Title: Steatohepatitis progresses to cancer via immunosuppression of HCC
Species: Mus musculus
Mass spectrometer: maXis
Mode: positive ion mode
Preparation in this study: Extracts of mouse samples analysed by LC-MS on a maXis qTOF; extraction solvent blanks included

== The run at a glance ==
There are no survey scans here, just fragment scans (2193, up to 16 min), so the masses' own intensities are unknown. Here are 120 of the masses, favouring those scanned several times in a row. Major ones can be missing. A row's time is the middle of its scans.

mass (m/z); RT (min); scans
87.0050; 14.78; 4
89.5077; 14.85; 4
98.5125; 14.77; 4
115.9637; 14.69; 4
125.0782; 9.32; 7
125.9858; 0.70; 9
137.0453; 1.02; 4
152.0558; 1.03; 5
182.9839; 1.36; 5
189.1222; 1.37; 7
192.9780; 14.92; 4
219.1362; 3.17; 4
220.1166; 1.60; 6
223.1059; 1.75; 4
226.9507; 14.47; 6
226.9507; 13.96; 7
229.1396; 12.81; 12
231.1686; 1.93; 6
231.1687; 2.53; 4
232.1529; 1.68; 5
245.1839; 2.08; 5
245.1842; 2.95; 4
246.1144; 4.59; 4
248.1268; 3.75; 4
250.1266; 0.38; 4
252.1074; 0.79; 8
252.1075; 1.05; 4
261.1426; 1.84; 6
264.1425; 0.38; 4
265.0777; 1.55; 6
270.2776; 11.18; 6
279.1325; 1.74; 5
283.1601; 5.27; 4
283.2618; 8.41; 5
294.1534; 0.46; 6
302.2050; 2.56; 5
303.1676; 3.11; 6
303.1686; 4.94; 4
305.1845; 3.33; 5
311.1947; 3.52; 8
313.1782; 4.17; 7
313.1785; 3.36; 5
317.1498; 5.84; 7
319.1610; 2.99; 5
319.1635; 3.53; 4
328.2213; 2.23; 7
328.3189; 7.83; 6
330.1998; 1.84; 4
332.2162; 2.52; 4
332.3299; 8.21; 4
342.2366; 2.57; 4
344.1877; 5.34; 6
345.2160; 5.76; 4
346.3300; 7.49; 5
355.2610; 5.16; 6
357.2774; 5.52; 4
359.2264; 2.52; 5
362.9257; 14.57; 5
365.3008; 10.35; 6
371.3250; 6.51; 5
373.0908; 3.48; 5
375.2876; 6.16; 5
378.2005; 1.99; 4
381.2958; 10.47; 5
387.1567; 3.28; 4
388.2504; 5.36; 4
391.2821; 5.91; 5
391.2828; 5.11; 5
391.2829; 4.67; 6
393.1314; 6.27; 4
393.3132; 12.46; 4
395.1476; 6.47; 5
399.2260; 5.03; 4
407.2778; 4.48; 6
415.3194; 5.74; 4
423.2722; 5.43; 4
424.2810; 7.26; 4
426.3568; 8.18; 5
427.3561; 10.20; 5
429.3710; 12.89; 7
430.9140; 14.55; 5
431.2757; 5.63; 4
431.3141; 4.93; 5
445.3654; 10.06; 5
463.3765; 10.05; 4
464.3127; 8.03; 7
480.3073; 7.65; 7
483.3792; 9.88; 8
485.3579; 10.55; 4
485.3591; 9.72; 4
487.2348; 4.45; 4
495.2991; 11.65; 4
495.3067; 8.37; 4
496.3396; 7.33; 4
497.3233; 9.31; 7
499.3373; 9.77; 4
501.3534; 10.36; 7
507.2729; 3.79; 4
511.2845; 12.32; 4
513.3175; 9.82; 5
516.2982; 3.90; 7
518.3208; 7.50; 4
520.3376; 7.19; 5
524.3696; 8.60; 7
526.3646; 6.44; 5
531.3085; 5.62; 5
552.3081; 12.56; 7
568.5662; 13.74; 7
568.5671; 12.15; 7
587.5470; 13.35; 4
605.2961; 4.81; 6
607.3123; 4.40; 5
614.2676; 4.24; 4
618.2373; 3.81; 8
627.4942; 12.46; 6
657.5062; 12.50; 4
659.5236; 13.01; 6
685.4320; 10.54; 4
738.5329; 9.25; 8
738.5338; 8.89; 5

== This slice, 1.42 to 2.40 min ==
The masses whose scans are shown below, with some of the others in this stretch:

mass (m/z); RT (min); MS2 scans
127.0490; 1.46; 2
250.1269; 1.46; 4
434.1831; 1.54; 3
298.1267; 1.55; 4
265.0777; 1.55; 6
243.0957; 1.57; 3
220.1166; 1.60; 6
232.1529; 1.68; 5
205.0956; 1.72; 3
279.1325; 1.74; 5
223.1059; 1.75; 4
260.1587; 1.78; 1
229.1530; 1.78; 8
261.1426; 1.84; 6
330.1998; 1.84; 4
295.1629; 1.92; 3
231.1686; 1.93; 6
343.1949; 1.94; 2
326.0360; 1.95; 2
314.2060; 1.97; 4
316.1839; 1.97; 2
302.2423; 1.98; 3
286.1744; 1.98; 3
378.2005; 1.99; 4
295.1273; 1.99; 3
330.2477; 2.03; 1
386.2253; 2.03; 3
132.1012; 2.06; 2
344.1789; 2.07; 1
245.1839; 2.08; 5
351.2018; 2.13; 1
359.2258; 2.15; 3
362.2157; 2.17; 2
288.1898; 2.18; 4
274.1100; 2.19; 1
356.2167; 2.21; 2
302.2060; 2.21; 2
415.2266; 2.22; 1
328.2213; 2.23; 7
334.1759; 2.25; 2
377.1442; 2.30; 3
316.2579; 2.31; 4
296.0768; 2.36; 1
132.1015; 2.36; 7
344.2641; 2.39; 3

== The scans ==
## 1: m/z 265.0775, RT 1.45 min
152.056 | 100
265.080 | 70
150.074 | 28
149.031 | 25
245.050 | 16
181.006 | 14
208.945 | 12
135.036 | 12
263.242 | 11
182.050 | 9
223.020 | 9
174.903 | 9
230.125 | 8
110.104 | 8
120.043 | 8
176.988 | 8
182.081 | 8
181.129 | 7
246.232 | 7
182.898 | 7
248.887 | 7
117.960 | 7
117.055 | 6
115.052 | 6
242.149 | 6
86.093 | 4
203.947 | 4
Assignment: Best ion formula, uncertain: C10H14N2NaO5+. Another ion of the same compound would help confirm this. (p = 0.61).
Peaks: 265.080: precursor; 182.081: C9H12NO3+ (CH2NNaO2 lost); 152.056: C4H10NO5+; 149.031: C5H6N2NaO2+; 117.055: C5H9O3+

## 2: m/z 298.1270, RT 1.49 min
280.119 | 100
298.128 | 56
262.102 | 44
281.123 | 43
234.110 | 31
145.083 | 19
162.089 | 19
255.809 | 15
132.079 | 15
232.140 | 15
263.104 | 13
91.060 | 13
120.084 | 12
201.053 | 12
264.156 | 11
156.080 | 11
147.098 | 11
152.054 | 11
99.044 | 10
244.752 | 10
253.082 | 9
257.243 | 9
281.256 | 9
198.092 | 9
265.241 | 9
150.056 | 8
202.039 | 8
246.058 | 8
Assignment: Best ion formula, uncertain: C14H20NO6+.

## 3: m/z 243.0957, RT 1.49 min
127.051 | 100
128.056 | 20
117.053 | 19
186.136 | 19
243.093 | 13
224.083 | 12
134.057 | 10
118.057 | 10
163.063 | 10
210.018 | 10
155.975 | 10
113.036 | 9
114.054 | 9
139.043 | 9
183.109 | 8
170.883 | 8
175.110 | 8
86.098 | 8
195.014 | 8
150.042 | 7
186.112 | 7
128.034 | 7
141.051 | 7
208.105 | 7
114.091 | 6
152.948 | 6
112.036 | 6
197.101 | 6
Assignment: Best ion formula, uncertain: C10H15N2O5+. (p = 0.86).
Peaks: 141.051: C2H9N2O5+; 128.034: C5H6NO3+; 127.051: C5H7N2O2+; 117.053: C5H9O3+; 114.091: C6H12NO+; 114.054: C5H8NO2+
Structure candidates for C10H14N2O5 [M+H]+, most likely first: Thymidine, Cc1cn(C2CC(O)C(CO)O2)c(=O)[nH]c1=O: 11%; other: 89%

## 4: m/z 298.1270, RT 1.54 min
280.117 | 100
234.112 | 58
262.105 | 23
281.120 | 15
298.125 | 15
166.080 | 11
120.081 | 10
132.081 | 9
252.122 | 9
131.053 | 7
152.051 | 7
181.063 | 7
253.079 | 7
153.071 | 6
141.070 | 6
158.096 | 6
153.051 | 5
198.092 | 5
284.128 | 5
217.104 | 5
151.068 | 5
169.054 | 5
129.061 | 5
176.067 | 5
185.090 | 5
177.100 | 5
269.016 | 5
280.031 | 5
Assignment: Ion C14H20NO6+, likely [M+H]+ of C14H19NO6; structure open. (p = 0.72).
Peaks: 298.125: precursor; 280.117: C14H18NO5+ (H2O lost); 262.105: C14H16NO4+ (2 H2O lost); 252.122: C13H18NO4+ (CH2O2 lost); 234.112: C13H16NO3+ (CH2O2 + H2O lost); 198.092: C13H12NO+; 181.063: C13H9O+; 158.096: C11H12N+; 141.070: C11H9+; 132.081: C9H10N+; 120.081: C8H10N+

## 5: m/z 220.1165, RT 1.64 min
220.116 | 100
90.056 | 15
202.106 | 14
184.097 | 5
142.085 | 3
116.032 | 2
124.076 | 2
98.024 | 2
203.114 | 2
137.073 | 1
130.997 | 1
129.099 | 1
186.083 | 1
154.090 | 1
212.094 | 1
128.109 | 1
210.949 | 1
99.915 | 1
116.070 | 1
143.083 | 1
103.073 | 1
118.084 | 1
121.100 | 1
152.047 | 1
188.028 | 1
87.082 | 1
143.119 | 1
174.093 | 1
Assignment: [M+H]+ of C9H17NO5. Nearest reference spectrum pantothenic acid, C(C)(C)(CO)C(O)C(=O)NCCC(=O)O; the fit is partial, so an isomer is as likely. (Organic oxygen compounds > Organooxygen compounds).
Peaks: 220.116: precursor; 202.106: C9H16NO4+ (H2O lost); 184.097: C9H14NO3+ (2 H2O lost); 142.085: C7H12NO2+ (C2H6O3 lost); 124.076: C7H10NO+; 116.032: C4H6NO3+; 98.024: C4H4NO2+; 90.056: C3H8NO2+

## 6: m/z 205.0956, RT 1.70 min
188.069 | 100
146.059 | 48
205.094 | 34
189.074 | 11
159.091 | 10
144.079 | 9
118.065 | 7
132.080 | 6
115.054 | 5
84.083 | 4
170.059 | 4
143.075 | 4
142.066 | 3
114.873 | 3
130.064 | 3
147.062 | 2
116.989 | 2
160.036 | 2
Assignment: [M+H]+, C11H12N2O2, NC(Cc1c[nH]c2ccccc12)C(=O)O, Tryptophan [level 2] The isomer O=C(O)CNCc1c[nH]c2ccccc12 fits about as well. (Organoheterocyclic compounds > Indoles and derivatives).
Peaks: 188.069: C11H10NO2+ (NH3 lost); 170.059: C11H8NO+ (H2O + NH3 lost); 159.091: C10H11N2+ (CH2O2 lost); 146.059: C9H8NO+ (C2H5NO lost); 144.079: C10H10N+ (CH3NO2 lost); 132.080: C9H10N+ (C2H3NO2 lost); 130.064: C9H8N+ (C2H5NO2 lost); 118.065: C8H8N+ (C3H5NO2 lost); 115.054: C9H7+ (C2H6N2O2 lost)

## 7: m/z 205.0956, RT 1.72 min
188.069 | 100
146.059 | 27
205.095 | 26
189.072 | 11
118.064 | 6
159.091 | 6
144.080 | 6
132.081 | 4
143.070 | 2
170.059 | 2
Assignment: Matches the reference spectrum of Tryptophan. Formula C11H12N2O2, ion [M+H]+, structure NC(Cc1c[nH]c2ccccc12)C(=O)O. Alternative with the same formula: O=C(O)CNCc1c[nH]c2ccccc12. (Indoles and derivatives).
Peaks: 205.095: precursor; 188.069: C11H10NO2+ (NH3 lost); 170.059: C11H8NO+ (H2O + NH3 lost); 159.091: C10H11N2+ (CH2O2 lost); 146.059: C9H8NO+ (C2H5NO lost); 144.080: C10H10N+ (CH3NO2 lost); 132.081: C9H10N+ (C2H3NO2 lost); 118.064: C8H8N+ (C3H5NO2 lost)

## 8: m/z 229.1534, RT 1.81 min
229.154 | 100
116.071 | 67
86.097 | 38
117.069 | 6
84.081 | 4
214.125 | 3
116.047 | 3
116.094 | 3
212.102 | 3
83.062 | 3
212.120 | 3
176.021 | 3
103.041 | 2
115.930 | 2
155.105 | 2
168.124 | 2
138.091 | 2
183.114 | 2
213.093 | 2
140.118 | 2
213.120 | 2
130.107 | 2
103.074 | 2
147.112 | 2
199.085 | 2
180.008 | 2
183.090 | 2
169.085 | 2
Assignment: Ion C11H21N2O3+, likely [M+H]+ of C11H20N2O3; structure open. (p = 0.93). Class: Carboxylic acids and derivatives.
Peaks: 229.154: precursor; 117.069: C9H9+; 116.071: C5H10NO2+; 86.097: C5H12N+; 84.081: C5H10N+

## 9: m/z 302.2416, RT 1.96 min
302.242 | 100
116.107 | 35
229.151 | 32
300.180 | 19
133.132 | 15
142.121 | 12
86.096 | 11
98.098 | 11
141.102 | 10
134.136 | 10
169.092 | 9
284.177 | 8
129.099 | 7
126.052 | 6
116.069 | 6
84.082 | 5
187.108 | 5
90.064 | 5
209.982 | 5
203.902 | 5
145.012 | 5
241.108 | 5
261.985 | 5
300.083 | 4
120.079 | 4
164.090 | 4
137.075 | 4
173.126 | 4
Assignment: Small ions: 133.132 C6H17N2O+, 116.069 C5H10NO2+, 86.096 C5H12N+. Often a marker: 86.096 (leucine or isoleucine immonium); isomers are possible.

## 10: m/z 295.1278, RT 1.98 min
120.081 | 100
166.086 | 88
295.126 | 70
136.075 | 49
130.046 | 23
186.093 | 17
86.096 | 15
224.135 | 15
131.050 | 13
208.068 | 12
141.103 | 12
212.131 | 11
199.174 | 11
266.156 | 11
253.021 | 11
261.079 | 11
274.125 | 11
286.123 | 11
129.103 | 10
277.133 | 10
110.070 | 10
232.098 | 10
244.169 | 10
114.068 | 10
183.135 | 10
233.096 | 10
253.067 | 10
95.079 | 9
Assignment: Ion C14H19N2O5+, likely [M+H]+ of C14H18N2O5; structure open. (p = 0.96). Class: Carboxylic acids and derivatives.
Peaks: 295.126: precursor; 232.098: C13H14NO3+ (CH5NO2 lost); 166.086: C9H12NO2+; 136.075: C8H10NO+; 120.081: C8H10N+; 86.096: C5H12N+
Structure candidates for C14H18N2O5 [M+H]+, most likely first: Glutamylphenylalanine, NC(CCC(=O)NC(Cc1ccccc1)C(=O)O)C(=O)O: 35%; other: 65%

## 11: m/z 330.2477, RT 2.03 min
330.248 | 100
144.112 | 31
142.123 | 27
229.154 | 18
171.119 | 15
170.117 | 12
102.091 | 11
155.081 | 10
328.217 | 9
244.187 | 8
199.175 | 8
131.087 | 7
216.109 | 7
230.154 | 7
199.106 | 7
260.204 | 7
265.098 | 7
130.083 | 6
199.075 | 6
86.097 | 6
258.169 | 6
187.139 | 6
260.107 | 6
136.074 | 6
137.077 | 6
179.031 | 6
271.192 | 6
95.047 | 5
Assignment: Small ions: 86.097 C5H12N+. Often a marker: 86.097 (leucine or isoleucine immonium); isomers are possible.

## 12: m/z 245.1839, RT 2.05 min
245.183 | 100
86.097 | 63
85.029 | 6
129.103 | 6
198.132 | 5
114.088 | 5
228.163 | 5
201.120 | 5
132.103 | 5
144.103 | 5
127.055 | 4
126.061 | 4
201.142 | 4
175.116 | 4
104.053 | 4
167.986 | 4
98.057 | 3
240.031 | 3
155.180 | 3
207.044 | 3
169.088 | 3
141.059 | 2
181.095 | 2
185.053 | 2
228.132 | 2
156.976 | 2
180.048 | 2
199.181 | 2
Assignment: Ion C12H25N2O3+, likely [M+H]+ of C12H24N2O3; structure open. (p = 0.91). Class: Carboxylic acids and derivatives.
Peaks: 245.183: precursor; 155.180: C11H23+ (CH2N2O3 lost); 129.103: C6H13N2O+; 127.055: C10H7+; 86.097: C5H12N+; 85.029: C4H5O2+
Structure candidates for C12H24N2O3 [M+H]+, most likely first: Leucylleucine, CC(C)CC(N)C(=O)NC(CC(C)C)C(=O)O: 19%; H-Leu-Ile-OH, CCC(C)C(NC(=O)C(N)CC(C)C)C(=O)O: 6%; other: 75%

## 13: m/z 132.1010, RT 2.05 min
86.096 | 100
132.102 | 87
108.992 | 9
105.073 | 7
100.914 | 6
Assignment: Ion C6H14NO2+, likely [M+H]+ of C6H13NO2; structure open. (p = 0.97). Class: Carboxylic acids and derivatives.
Peaks: 132.102: precursor; 86.096: C5H12N+ (CH2O2 lost)

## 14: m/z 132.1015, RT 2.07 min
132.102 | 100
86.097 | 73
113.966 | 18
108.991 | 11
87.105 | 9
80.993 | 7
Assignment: Ion C6H14NO2+, likely [M+H]+ of C6H13NO2; structure open. (p = 0.98). Class: Carboxylic acids and derivatives.
Peaks: 132.102: precursor; 86.097: C5H12N+ (CH2O2 lost)

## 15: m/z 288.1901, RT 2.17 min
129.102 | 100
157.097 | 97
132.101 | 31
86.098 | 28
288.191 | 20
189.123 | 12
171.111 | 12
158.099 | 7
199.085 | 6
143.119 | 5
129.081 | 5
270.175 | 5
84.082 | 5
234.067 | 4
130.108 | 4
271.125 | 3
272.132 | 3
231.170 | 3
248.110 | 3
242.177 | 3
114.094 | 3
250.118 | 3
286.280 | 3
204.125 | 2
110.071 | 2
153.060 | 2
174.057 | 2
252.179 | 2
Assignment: Ion C13H26N3O4+, likely [M+H]+ of C13H25N3O4; structure open. (p = 0.95).
Peaks: 288.191: precursor; 189.123: C8H17N2O3+ (C5H9NO lost); 171.111: C8H15N2O2+; 157.097: C7H13N2O2+; 132.101: C6H14NO2+; 129.102: C6H13N2O+
Structure candidates for C13H25N3O4 [M+H]+, most likely first: Gly-Val-Leu, CC(C)CC(NC(=O)C(NC(=O)CN)C(C)C)C(=O)O: 16%; Gly-Leu-Val, CC(C)CC(NC(=O)CN)C(=O)NC(C(=O)O)C(C)C: 11%; Gly-Val-Ile, CCC(C)C(NC(=O)C(NC(=O)CN)C(C)C)C(=O)O: 9%; Gly-Ile-Val, CCC(C)C(NC(=O)CN)C(=O)NC(C(=O)O)C(C)C: 7%; other: 57%

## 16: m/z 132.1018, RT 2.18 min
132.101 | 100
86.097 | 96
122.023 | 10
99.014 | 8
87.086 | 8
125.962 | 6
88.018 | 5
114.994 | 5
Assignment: Ion C6H14NO2+, likely [M+H]+ of C6H13NO2; structure open. (p = 0.99). Class: Carboxylic acids and derivatives.
Peaks: 132.101: precursor; 86.097: C5H12N+ (CH2O2 lost)
Structure candidates for C6H13NO2 [M+H]+, most likely first: Isoleucine, CCC(C)C(N)C(=O)O: 11%; Leucine, CC(C)CC(N)C(=O)O: 5%; other: 84%

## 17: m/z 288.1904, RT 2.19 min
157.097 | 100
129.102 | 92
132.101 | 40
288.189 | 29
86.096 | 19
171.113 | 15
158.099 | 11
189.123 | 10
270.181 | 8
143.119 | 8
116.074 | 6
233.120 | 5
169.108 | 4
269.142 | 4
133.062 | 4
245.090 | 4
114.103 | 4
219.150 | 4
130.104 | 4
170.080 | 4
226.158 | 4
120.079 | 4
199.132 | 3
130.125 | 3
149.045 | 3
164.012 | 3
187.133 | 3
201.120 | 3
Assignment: Ion C13H26N3O4+, likely [M+H]+ of C13H25N3O4; structure open. (p = 0.95).
Peaks: 288.189: precursor; 270.181: C13H24N3O3+ (H2O lost); 189.123: C8H17N2O3+ (C5H9NO lost); 171.113: C8H15N2O2+; 157.097: C7H13N2O2+; 132.101: C6H14NO2+; 129.102: C6H13N2O+; 114.103: C5H12N3+; 86.096: C5H12N+
Structure candidates for C13H25N3O4 [M+H]+, most likely first: Gly-Val-Leu, CC(C)CC(NC(=O)C(NC(=O)CN)C(C)C)C(=O)O: 16%; Gly-Leu-Val, CC(C)CC(NC(=O)CN)C(=O)NC(C(=O)O)C(C)C: 11%; Gly-Val-Ile, CCC(C)C(NC(=O)C(NC(=O)CN)C(C)C)C(=O)O: 9%; Gly-Ile-Val, CCC(C)C(NC(=O)CN)C(=O)NC(C(=O)O)C(C)C: 7%; other: 57%

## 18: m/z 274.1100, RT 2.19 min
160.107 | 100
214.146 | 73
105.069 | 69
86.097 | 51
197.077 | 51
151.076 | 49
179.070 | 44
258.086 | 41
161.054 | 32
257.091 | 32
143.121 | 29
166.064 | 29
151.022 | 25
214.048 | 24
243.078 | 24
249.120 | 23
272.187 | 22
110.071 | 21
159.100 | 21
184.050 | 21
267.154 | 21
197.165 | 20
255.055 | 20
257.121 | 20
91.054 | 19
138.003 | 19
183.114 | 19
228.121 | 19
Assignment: Small ions: 91.054 C7H7+, 86.097 C5H12N+. Often a marker: 91.054 (benzyl or tropylium), 86.097 (leucine or isoleucine immonium); isomers are possible.

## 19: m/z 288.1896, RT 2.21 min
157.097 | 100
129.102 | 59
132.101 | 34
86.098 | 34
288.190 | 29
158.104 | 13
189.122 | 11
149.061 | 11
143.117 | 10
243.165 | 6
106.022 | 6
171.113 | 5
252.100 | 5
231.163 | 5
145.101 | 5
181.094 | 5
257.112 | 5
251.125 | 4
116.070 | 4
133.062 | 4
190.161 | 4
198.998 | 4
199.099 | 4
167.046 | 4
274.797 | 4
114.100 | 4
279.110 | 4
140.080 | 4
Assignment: Ion C13H26N3O4+, likely [M+H]+ of C13H25N3O4; structure open. (p = 0.93).
Peaks: 288.190: precursor; 189.122: C8H17N2O3+ (C5H9NO lost); 171.113: C8H15N2O2+; 157.097: C7H13N2O2+; 145.101: C11H13+; 143.117: C7H15N2O+; 132.101: C6H14NO2+; 129.102: C6H13N2O+; 116.070: C5H10NO2+
Structure candidates for C13H25N3O4 [M+H]+, most likely first: Gly-Val-Leu, CC(C)CC(NC(=O)C(NC(=O)CN)C(C)C)C(=O)O: 16%; Gly-Leu-Val, CC(C)CC(NC(=O)CN)C(=O)NC(C(=O)O)C(C)C: 11%; Gly-Val-Ile, CCC(C)C(NC(=O)C(NC(=O)CN)C(C)C)C(=O)O: 9%; Gly-Ile-Val, CCC(C)C(NC(=O)CN)C(=O)NC(C(=O)O)C(C)C: 7%; other: 57%

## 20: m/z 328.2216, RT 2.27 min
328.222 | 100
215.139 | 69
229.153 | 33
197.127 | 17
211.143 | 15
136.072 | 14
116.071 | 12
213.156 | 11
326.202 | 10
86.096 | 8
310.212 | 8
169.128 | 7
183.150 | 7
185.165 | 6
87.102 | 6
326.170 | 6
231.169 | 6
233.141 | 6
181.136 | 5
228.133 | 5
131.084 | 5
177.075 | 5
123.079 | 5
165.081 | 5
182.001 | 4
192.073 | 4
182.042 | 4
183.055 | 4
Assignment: Ion C16H30N3O4+, likely [M+H]+ of C16H29N3O4; structure open. (p = 0.95).
Peaks: 328.222: precursor; 310.212: C16H28N3O3+ (H2O lost); 231.169: C11H23N2O3+ (C5H7NO lost); 229.153: C11H21N2O3+ (C5H9NO lost); 228.133: C10H18N3O3+; 215.139: C10H19N2O3+; 211.143: C11H19N2O2+; 197.127: C10H17N2O2+; 185.165: C10H21N2O+; 136.072: C3H10N3O3+; 131.084: C10H11+; 116.071: C5H10NO2+; 86.096: C5H12N+
Structure candidates for C16H29N3O4 [M+H]+, most likely first: Ile-Pro-Val, CCC(C)C(N)C(=O)N1CCCC1C(=O)NC(C(=O)O)C(C)C: 16%; Diprotin B, CC(C)CC(NC(=O)C1CCCN1C(=O)C(N)C(C)C)C(=O)O: 7%; CCC(C)C(NC(=O)C1CCCN1C(=O)C(N)C(C)C)C(=O)O: 4%; other: 73%

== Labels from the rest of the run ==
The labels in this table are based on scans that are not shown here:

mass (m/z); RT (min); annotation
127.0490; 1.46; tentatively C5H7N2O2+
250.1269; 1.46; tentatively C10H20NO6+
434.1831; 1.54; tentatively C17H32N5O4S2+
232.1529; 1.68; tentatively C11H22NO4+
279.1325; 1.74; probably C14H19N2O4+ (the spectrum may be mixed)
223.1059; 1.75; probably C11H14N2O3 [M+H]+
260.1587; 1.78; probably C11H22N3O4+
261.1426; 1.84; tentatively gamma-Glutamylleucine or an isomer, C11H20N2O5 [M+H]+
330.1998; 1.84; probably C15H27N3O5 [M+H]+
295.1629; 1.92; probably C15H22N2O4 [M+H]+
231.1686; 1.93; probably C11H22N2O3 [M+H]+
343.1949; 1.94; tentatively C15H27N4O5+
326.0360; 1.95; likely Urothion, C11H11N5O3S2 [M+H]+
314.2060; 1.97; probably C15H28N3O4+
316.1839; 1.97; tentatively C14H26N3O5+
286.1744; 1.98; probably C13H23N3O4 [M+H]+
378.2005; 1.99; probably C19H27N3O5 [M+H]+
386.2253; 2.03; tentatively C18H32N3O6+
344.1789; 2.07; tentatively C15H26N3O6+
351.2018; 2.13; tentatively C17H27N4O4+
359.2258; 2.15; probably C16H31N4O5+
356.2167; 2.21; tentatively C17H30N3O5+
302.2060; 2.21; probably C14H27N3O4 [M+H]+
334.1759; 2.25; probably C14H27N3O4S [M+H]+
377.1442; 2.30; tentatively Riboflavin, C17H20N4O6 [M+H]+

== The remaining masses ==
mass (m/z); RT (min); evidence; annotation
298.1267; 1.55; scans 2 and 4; probably C14H19NO6 [M+H]+
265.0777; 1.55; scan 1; tentatively C10H14N2NaO5+
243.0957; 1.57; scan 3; tentatively C10H15N2O5+
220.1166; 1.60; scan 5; tentatively pantothenic acid or an isomer, C9H17NO5 [M+H]+
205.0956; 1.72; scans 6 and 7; putatively Tryptophan or an isomer, C11H12N2O2 [M+H]+
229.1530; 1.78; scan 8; probably C11H20N2O3 [M+H]+
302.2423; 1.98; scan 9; unknown
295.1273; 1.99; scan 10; probably C14H18N2O5 [M+H]+
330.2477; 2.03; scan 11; unknown
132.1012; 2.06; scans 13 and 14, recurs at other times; probably C6H13NO2 [M+H]+ (perhaps background, or a peak's tail)
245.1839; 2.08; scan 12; probably C12H24N2O3 [M+H]+
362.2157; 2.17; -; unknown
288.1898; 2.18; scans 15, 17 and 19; probably C13H25N3O4 [M+H]+
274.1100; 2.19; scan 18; unknown
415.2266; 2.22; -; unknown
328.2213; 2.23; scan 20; probably C16H29N3O4 [M+H]+
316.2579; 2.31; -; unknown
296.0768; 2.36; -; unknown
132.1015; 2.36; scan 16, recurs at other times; probably C6H13NO2 [M+H]+ (perhaps background, or a peak's tail)
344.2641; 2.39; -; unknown